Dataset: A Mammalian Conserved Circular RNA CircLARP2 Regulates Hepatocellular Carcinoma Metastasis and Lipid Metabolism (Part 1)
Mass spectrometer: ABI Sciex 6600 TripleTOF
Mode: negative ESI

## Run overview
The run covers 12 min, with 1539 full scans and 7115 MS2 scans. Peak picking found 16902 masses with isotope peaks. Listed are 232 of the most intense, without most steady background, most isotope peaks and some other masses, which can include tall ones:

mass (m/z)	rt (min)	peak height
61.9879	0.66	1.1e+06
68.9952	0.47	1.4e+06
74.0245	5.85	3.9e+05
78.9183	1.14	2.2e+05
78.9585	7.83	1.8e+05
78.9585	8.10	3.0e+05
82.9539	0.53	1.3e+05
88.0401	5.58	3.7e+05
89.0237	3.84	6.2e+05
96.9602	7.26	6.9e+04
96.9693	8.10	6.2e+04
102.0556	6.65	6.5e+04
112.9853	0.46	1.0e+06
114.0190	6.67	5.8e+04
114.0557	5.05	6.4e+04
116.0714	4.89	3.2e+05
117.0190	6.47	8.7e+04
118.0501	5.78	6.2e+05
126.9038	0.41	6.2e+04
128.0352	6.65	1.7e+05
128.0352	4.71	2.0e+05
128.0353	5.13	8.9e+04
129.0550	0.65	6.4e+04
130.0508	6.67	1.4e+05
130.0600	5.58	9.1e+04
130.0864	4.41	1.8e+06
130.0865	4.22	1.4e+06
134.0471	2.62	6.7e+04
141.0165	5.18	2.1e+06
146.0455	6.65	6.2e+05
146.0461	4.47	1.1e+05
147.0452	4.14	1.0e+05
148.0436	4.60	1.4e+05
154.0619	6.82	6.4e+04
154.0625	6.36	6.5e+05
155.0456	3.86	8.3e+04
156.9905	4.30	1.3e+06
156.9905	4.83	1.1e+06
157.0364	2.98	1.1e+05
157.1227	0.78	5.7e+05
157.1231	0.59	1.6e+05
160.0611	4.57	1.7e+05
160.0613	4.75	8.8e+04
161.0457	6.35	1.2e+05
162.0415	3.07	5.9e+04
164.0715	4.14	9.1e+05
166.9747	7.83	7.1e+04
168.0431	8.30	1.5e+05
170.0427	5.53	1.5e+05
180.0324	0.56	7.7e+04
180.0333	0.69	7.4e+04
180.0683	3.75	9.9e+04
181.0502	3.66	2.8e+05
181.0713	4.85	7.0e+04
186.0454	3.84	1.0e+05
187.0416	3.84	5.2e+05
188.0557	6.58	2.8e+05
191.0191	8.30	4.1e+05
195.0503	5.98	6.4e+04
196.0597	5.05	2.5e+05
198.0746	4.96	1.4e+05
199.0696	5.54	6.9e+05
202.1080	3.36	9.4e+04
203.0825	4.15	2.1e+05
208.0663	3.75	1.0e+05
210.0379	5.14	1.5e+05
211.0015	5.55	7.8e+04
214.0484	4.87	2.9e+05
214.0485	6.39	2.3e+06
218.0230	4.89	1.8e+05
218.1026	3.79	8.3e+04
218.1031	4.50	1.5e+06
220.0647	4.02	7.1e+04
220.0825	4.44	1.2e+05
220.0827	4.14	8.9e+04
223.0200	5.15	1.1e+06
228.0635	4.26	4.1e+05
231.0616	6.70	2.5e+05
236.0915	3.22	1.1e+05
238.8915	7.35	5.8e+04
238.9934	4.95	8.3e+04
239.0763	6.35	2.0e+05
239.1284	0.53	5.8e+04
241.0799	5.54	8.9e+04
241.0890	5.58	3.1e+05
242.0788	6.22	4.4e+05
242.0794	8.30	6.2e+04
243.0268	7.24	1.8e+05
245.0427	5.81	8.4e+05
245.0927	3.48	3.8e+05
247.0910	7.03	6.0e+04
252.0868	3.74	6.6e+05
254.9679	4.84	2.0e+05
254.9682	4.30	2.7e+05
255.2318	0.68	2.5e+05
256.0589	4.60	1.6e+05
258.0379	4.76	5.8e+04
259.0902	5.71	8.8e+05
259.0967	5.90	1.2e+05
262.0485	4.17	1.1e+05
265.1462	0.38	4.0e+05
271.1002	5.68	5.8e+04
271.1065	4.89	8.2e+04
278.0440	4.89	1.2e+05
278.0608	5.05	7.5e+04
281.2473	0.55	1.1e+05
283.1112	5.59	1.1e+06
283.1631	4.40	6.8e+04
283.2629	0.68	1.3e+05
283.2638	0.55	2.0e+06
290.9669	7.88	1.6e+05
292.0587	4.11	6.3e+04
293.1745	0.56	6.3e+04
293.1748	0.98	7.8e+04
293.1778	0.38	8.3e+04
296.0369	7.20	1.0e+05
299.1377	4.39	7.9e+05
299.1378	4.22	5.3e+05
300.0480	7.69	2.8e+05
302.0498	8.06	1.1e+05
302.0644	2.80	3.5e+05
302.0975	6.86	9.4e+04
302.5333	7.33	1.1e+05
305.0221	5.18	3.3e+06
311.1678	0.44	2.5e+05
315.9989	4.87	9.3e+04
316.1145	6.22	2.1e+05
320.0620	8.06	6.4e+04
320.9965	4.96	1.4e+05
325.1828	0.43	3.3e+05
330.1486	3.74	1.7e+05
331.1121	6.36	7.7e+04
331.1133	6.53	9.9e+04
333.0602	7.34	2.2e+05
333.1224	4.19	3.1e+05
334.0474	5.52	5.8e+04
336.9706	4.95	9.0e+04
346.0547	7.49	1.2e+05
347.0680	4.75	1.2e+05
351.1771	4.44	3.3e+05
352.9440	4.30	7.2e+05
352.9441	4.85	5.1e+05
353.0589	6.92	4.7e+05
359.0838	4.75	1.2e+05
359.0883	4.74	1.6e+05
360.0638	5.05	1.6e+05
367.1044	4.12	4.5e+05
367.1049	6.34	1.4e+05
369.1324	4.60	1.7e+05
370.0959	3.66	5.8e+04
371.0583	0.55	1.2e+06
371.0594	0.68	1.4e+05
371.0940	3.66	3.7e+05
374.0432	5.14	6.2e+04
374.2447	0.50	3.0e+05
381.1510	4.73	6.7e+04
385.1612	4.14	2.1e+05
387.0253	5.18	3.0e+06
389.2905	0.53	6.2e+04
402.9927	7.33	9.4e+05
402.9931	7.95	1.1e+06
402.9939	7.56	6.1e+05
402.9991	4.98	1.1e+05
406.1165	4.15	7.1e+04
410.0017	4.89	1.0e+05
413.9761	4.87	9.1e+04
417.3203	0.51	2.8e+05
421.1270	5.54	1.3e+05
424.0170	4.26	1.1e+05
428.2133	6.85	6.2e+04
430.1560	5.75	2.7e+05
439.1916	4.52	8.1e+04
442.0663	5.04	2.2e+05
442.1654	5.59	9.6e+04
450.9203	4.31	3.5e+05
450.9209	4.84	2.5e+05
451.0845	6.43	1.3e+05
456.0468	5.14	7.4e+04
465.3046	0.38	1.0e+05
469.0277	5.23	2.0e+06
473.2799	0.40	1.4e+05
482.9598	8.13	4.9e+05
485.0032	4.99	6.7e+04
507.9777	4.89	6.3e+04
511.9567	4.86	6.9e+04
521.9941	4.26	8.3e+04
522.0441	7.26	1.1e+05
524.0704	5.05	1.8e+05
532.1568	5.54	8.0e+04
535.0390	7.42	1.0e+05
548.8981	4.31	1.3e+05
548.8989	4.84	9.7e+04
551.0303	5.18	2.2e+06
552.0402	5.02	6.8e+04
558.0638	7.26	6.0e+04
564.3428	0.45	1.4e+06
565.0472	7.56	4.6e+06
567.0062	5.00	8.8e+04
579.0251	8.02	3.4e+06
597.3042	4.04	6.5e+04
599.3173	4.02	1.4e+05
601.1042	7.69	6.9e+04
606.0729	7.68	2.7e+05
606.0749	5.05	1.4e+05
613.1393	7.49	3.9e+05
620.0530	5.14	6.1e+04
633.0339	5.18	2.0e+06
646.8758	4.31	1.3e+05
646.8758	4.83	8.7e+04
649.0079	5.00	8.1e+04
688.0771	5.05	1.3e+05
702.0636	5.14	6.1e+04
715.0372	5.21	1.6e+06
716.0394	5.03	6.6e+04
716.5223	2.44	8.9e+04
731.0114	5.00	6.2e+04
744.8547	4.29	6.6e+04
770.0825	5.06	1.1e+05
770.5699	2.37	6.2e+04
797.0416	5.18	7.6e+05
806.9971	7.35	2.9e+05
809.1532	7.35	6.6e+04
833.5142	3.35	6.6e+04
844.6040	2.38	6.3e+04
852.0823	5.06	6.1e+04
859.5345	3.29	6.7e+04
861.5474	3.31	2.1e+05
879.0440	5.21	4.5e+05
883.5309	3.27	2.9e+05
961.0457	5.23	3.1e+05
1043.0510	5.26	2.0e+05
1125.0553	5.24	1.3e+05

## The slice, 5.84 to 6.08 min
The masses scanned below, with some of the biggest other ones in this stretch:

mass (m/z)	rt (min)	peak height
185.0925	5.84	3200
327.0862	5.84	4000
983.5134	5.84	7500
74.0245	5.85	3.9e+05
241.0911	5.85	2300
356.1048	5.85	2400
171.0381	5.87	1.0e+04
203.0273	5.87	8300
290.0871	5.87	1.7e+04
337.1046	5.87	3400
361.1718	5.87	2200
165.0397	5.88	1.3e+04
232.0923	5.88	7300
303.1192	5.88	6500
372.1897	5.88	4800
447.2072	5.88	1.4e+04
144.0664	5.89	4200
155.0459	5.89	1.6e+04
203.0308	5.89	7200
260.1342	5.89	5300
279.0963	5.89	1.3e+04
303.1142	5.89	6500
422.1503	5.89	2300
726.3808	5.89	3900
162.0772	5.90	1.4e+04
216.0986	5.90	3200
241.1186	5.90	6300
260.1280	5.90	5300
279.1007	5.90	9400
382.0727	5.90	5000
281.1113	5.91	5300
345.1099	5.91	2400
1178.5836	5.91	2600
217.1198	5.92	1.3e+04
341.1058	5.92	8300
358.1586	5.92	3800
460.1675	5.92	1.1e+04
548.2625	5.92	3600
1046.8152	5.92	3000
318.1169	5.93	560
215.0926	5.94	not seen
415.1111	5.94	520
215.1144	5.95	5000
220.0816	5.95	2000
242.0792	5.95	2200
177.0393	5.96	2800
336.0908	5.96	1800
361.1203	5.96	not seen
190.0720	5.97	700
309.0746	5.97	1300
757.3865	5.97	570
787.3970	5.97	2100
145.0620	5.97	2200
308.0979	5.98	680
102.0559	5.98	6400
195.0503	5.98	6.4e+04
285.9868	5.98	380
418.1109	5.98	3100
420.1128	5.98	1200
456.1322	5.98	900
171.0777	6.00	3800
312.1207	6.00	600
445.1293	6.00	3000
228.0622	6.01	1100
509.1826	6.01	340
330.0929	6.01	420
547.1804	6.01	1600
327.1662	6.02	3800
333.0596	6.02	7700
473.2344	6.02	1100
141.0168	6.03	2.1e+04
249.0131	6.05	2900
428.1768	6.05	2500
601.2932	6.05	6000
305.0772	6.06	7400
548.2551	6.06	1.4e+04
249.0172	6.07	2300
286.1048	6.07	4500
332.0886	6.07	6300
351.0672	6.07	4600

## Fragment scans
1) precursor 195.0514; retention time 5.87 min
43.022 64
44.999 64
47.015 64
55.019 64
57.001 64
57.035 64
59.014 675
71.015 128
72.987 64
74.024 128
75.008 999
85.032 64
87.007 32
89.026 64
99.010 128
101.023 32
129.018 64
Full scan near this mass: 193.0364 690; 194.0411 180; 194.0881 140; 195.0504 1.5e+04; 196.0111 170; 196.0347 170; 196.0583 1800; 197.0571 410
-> Level 3: C6H12O7 | [M-H]- | Gluconic acid or isomer | O=C(O)C(O)C(O)C(O)C(O)CO. Compound class: Organooxygen compounds.
Peak assignments: 44.999 CHO2- | 47.015 CH3O2- | 55.019 C3H3O- | 57.035 C3H5O- | 59.014 C2H3O2- | 71.015 C3H3O2- | 75.008 C2H3O3- | 99.010 C4H3O3- | 101.023 C4H5O3- loss of C2H6O4

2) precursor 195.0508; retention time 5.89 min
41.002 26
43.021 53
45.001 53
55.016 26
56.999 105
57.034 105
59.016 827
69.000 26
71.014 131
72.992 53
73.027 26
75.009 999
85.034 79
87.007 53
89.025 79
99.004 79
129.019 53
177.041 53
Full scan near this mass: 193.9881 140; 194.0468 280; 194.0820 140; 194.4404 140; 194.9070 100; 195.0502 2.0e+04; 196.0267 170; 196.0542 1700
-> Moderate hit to Gluconic acid, O=C(O)C(O)C(O)C(O)C(O)CO; C6H12O7 as [M-H]-. The formula is firmer than the structure. Belongs to Organic oxygen compounds > Organooxygen compounds.
Peak assignments: 57.034 C3H5O- | 71.014 C3H3O2- | 72.992 C2HO3- | 75.009 C2H3O3- | 89.025 C3H5O3- | 129.019 C5H5O4-

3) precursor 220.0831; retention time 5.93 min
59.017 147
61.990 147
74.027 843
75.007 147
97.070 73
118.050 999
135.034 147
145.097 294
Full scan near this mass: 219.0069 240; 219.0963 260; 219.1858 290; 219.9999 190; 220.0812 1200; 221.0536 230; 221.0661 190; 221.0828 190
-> Best ion formula, uncertain: C8H14NO6-. Much of the strong signal is not assigned to this ion.

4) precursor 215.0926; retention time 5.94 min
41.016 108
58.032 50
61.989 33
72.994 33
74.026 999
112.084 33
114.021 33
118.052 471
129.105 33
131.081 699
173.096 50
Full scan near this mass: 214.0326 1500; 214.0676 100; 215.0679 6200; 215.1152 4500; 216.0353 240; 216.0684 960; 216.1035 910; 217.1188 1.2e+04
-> No formula scored well. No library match.

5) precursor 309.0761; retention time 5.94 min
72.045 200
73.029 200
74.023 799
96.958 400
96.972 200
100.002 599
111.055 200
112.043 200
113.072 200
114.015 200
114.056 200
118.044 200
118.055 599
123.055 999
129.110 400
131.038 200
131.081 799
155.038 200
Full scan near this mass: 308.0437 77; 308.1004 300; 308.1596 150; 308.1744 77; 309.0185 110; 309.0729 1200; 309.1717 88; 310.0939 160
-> Low-mass fragments fit 131.081 C5H11N2O2-, 114.056 C5H8NO2-, 113.072 C5H9N2O-, 73.029 C3H5O2-, 72.045 C3H6NO-. No formula scored well. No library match.

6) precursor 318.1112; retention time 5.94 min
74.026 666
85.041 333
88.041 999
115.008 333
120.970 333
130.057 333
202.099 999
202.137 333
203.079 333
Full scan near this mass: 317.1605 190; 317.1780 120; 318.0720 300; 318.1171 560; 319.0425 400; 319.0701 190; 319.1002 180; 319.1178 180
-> Likely Tryptophyl-Aspartate, NC(Cc1c[nH]c2ccccc12)C(=O)NC(CC(=O)O)C(=O)O or a close isomer (C15H17N3O5, [M-H]-).
Peak assignments: 74.026 C2H4NO2- | 85.041 C3H5N2O- | 88.041 C3H6NO2- | 202.099 C11H12N3O- | 202.137 C12H16N3-

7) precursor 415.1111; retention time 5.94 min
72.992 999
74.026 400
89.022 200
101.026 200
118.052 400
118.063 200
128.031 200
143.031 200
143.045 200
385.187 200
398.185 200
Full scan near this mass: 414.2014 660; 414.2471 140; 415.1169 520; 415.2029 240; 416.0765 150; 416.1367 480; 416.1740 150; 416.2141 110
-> Low-mass fragments fit 74.026 C2H4NO2-, 72.992 C2HO3-. No formula scored well. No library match.

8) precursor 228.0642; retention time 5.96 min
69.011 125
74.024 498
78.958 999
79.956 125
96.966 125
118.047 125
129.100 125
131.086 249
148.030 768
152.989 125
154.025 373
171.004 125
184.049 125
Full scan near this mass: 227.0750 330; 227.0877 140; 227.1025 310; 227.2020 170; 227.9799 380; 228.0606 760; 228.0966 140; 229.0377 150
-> Low-mass fragments fit 74.024 C2H4NO2-, 69.011 C2HN2O-. Formula candidates: C6H15NO6P- 0.29. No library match.

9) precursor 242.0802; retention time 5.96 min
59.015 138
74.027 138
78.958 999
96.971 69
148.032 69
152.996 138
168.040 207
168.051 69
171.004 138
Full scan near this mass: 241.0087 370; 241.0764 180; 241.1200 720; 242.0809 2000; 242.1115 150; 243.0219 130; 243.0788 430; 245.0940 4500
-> Ion formula C7H17NO6P-; adduct and structure open. Likely class: Organic phosphoric acids and derivatives.
Peak assignments: 59.015 C2H3O2- | 78.958 O3P- | 96.971 H2O4P- | 152.996 C3H6O5P- loss of C4H11NO

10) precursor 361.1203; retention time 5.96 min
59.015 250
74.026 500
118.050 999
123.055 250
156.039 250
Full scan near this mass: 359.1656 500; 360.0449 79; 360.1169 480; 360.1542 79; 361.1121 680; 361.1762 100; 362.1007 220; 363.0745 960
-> Low-mass fragments fit 118.050 C4H8NO3-, 74.026 C2H4NO2-, 59.015 C2H3O2-. No formula scored well. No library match.

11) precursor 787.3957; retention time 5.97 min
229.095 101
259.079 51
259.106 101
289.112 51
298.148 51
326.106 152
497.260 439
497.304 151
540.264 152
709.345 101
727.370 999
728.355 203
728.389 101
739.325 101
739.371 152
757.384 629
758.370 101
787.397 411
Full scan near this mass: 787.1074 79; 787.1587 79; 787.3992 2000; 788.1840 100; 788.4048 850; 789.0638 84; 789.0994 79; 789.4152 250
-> Precursor loses CH2O to 757.384, C6H6 to 709.345. No formula scored well. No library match.

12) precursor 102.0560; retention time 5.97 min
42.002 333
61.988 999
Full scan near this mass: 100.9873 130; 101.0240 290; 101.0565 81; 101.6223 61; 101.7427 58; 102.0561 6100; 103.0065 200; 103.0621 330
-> Ion formula C4H8NO2-; adduct and structure open. This scan alone may not settle the call. Much of the strong signal is not assigned to this ion.

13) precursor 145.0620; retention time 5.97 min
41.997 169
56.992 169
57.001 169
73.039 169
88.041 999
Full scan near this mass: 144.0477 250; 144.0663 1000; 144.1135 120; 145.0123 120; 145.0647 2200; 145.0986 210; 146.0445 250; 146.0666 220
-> [M-H]- of C5H10N2O3; a weak lead is Glycyl-Alanine, CC(NC(=O)CN)C(=O)O or something close to it. Likely class: Carboxylic acids and derivatives.
Peak assignments: 88.041 C3H6NO2- loss of C2H3NO

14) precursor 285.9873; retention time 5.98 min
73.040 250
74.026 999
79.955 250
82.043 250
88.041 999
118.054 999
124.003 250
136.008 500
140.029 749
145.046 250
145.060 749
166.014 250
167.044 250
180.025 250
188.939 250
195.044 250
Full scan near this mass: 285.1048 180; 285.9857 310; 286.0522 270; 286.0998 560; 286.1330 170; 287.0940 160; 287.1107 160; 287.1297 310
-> Low-mass fragments fit 88.041 C3H6NO2-, 74.026 C2H4NO2-, 73.040 C2H5N2O-. No formula scored well. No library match. The spectrum may be mixed.

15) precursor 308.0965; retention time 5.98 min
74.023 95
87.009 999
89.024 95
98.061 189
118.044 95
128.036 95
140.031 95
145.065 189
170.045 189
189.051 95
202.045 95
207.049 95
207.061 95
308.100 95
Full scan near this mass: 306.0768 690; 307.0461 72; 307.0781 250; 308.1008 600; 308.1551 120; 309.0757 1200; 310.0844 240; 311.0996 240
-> Likely formula C11H19NO9 ([M-H]-, ion C11H18NO9-).
Peak assignments: 87.009 C3H3O3- | 89.024 C3H5O3- | 98.061 C5H8NO- | 128.036 C5H6NO3- | 145.065 C10H9O- | 170.045 C7H8NO4- | 308.100 C11H18NO9- precursor

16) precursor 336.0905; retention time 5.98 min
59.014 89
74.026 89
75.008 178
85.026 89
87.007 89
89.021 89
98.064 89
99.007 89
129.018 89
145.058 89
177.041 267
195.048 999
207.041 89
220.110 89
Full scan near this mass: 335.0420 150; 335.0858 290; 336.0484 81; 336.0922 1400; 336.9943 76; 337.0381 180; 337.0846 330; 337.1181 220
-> Best ion formula, uncertain: C12H18NO10-. Another ion of the same compound would help confirm this. Much of the strong signal is not assigned to this ion.

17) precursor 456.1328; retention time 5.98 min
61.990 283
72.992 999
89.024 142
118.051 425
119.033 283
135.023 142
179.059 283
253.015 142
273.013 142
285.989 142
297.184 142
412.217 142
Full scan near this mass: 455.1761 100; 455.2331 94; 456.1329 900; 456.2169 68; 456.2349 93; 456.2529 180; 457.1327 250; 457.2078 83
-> Low-mass fragments fit 118.051 C4H8NO3-, 89.024 C3H5O3-, 72.992 C2HO3-. No formula scored well. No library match.

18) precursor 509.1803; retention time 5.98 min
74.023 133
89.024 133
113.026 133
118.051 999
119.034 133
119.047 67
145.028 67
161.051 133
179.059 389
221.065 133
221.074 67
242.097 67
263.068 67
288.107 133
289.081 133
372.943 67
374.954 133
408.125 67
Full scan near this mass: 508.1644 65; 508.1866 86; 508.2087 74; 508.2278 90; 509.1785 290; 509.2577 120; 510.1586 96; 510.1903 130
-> Low-mass fragments fit 118.051 C4H8NO3-, 89.024 C3H5O3-. No formula scored well. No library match. The spectrum may be mixed.

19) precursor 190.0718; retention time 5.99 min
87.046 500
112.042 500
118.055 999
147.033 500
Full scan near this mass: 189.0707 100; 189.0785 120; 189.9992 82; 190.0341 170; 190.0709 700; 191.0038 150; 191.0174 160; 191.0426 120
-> Best ion formula, uncertain: C7H12NO5-. Much of the strong signal is not assigned to this ion.

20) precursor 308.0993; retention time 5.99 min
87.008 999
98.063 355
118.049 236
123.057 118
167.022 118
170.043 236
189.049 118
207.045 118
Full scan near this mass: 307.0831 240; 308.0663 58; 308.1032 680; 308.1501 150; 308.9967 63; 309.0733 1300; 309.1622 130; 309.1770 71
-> Likely formula C11H19NO9 ([M-H]-, ion C11H18NO9-). Likely class: Organooxygen compounds. This scan alone may not settle the call.
Peak assignments: 87.008 C3H3O3-

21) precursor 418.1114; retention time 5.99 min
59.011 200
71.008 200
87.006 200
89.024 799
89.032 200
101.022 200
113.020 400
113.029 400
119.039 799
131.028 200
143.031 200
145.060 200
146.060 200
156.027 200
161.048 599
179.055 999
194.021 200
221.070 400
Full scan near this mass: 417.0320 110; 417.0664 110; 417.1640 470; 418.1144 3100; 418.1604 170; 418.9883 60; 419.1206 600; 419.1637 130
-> [M+Cl]- of C14H25NO11; a weak lead is Gal.beta.1-4GlcNAc, CC(=O)NC1C(O)OC(CO)C(OC2OC(CO)C(O)C(O)C2O)C1O or something close to it.
Peak assignments: 89.024 C3H5O3- | 146.060 C9H8NO- | 179.055 C6H11O6- | 194.021 C6H9ClNO4-

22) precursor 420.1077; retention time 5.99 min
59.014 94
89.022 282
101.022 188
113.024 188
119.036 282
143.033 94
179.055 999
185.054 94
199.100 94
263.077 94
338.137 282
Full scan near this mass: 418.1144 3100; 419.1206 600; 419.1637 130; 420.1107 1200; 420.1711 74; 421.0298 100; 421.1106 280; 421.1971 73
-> [M+Cl]- of C14H25NO11; a weak lead is Gal.beta.1-4GlcNAc, CC(=O)NC1C(O)OC(CO)C(OC2OC(CO)C(O)C(O)C2O)C1O or something close to it. What was isolated is the M+2 isotope of that ion.

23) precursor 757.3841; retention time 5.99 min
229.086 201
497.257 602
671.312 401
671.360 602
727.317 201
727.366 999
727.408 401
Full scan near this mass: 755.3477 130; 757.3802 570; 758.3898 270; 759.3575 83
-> Formula candidates: C41H57O13- 0.15. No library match.

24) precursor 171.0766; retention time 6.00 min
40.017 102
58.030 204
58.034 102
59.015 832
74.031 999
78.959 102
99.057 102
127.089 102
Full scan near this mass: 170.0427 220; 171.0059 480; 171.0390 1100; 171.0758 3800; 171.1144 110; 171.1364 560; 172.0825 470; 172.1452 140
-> Ion formula C7H11N2O3-; adduct and structure open. This scan alone may not settle the call. Much of the strong signal is not assigned to this ion.

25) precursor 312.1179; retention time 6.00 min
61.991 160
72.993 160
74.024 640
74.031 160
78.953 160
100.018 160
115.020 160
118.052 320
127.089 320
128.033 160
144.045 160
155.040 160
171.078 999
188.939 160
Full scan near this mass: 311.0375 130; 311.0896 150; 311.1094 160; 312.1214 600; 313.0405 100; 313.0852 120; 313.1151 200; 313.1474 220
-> Low-mass fragments fit 127.089 C6H11N2O-, 74.024 C2H4NO2-, 72.993 C2HO3-. No formula scored well. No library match.

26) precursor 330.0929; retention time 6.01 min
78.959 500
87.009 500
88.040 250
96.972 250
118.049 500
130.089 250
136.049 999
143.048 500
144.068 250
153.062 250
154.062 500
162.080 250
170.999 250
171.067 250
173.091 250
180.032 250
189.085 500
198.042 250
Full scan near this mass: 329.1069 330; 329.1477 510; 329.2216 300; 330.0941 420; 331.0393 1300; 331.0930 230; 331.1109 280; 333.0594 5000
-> Precursor loses C6H8O6 to 154.062. Low-mass fragments fit 88.040 C3H6NO2-, 87.009 C3H3O3-. No formula scored well. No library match. The spectrum may be mixed.

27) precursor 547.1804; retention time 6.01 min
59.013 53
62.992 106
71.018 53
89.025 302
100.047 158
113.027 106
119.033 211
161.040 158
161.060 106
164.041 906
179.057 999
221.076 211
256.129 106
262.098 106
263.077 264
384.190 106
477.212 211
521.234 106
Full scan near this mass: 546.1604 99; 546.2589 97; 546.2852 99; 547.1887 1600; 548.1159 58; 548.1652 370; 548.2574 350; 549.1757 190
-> Best ion formula, uncertain: C27H31O12-. Much of the strong signal is not assigned to this ion.

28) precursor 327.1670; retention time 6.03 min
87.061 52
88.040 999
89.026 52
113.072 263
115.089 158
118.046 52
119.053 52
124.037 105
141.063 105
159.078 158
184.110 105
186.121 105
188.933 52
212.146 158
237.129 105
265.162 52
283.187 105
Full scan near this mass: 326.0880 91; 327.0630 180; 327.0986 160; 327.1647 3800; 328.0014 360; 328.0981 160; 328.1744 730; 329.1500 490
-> Likely formula C14H24N4O5 ([M-H]-, ion C14H23N4O5-).
Peak assignments: 88.040 C3H6NO2- | 113.072 C5H9N2O- | 159.078 C6H11N2O3-

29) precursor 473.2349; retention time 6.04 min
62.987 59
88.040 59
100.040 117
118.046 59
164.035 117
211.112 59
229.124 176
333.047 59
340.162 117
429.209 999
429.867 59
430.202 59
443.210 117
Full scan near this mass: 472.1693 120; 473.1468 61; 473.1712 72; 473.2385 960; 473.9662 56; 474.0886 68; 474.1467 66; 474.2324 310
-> Low-mass fragments fit 88.040 C3H6NO2-. Formula candidates: C18H37N2O12- 0.16. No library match.

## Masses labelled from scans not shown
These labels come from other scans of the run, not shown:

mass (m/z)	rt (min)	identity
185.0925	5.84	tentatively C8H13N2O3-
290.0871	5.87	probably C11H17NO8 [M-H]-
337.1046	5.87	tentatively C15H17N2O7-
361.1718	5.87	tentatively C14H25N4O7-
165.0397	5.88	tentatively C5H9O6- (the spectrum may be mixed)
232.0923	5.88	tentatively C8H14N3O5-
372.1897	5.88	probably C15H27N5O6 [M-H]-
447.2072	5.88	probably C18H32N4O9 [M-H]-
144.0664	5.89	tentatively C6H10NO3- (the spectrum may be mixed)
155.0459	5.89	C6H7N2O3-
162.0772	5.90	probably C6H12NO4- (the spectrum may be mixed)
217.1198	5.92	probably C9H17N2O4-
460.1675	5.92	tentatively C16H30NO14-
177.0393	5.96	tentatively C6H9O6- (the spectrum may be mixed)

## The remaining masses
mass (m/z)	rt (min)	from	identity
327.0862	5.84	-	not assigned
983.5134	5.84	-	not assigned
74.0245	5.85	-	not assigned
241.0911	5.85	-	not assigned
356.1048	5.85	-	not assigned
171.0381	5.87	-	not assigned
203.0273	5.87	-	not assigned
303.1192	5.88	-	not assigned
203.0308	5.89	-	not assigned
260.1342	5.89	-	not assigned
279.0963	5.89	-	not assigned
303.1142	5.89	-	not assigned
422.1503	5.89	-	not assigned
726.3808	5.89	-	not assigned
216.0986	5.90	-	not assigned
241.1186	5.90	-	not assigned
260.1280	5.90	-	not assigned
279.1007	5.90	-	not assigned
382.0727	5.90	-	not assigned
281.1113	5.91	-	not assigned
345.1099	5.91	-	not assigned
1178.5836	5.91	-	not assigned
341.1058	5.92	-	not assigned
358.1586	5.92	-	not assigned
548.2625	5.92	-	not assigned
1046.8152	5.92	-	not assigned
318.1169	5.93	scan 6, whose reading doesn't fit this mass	not assigned
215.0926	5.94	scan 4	not assigned
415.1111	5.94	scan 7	not assigned
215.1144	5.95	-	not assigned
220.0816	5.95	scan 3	tentatively C8H14NO6- (the spectrum may be mixed)
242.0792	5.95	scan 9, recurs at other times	C7H17NO6P- (perhaps background, or a peak's tail)
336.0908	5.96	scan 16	tentatively C12H18NO10- (the spectrum may be mixed)
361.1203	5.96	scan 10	not assigned
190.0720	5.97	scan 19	tentatively C7H12NO5- (the spectrum may be mixed)
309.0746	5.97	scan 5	not assigned
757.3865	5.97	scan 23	not assigned
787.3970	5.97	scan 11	not assigned
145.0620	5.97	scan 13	tentatively Glycyl-Alanine or an isomer, C5H10N2O3 [M-H]-
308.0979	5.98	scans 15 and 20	probably C11H19NO9 [M-H]-
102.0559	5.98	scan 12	probably C4H8NO2- (the spectrum may be mixed)
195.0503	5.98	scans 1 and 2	tentatively Gluconic acid or an isomer, C6H12O7 [M-H]-
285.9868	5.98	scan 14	not assigned
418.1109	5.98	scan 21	tentatively Gal.beta.1-4GlcNAc or an isomer, C14H25NO11 [M+Cl]-
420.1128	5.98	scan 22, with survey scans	probably an isotope peak of 418.1109
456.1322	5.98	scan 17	not assigned
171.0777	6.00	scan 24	probably C7H11N2O3- (the spectrum may be mixed)
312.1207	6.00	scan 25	not assigned
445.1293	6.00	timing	probably [M+NO3]- of the molecule that gives 418.1109 (tentatively Gal.beta.1-4GlcNAc or an isomer)
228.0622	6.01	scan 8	not assigned
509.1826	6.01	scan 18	not assigned
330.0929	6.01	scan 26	not assigned
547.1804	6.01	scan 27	tentatively C27H31O12- (the spectrum may be mixed)
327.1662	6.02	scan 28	probably C14H24N4O5 [M-H]-
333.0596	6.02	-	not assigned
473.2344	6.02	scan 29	not assigned
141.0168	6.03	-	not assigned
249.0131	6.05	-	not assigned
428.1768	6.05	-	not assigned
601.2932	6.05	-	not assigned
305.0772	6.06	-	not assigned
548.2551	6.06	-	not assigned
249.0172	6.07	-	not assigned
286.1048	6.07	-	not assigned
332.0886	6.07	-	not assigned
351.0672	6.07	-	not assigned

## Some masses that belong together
- At 5.98 min, 2 masses probably come from one molecule, tentatively Gal.beta.1-4GlcNAc or an isomer (C14H25NO11): 418.1109 [M+Cl]- and 445.1293 [M+NO3]-.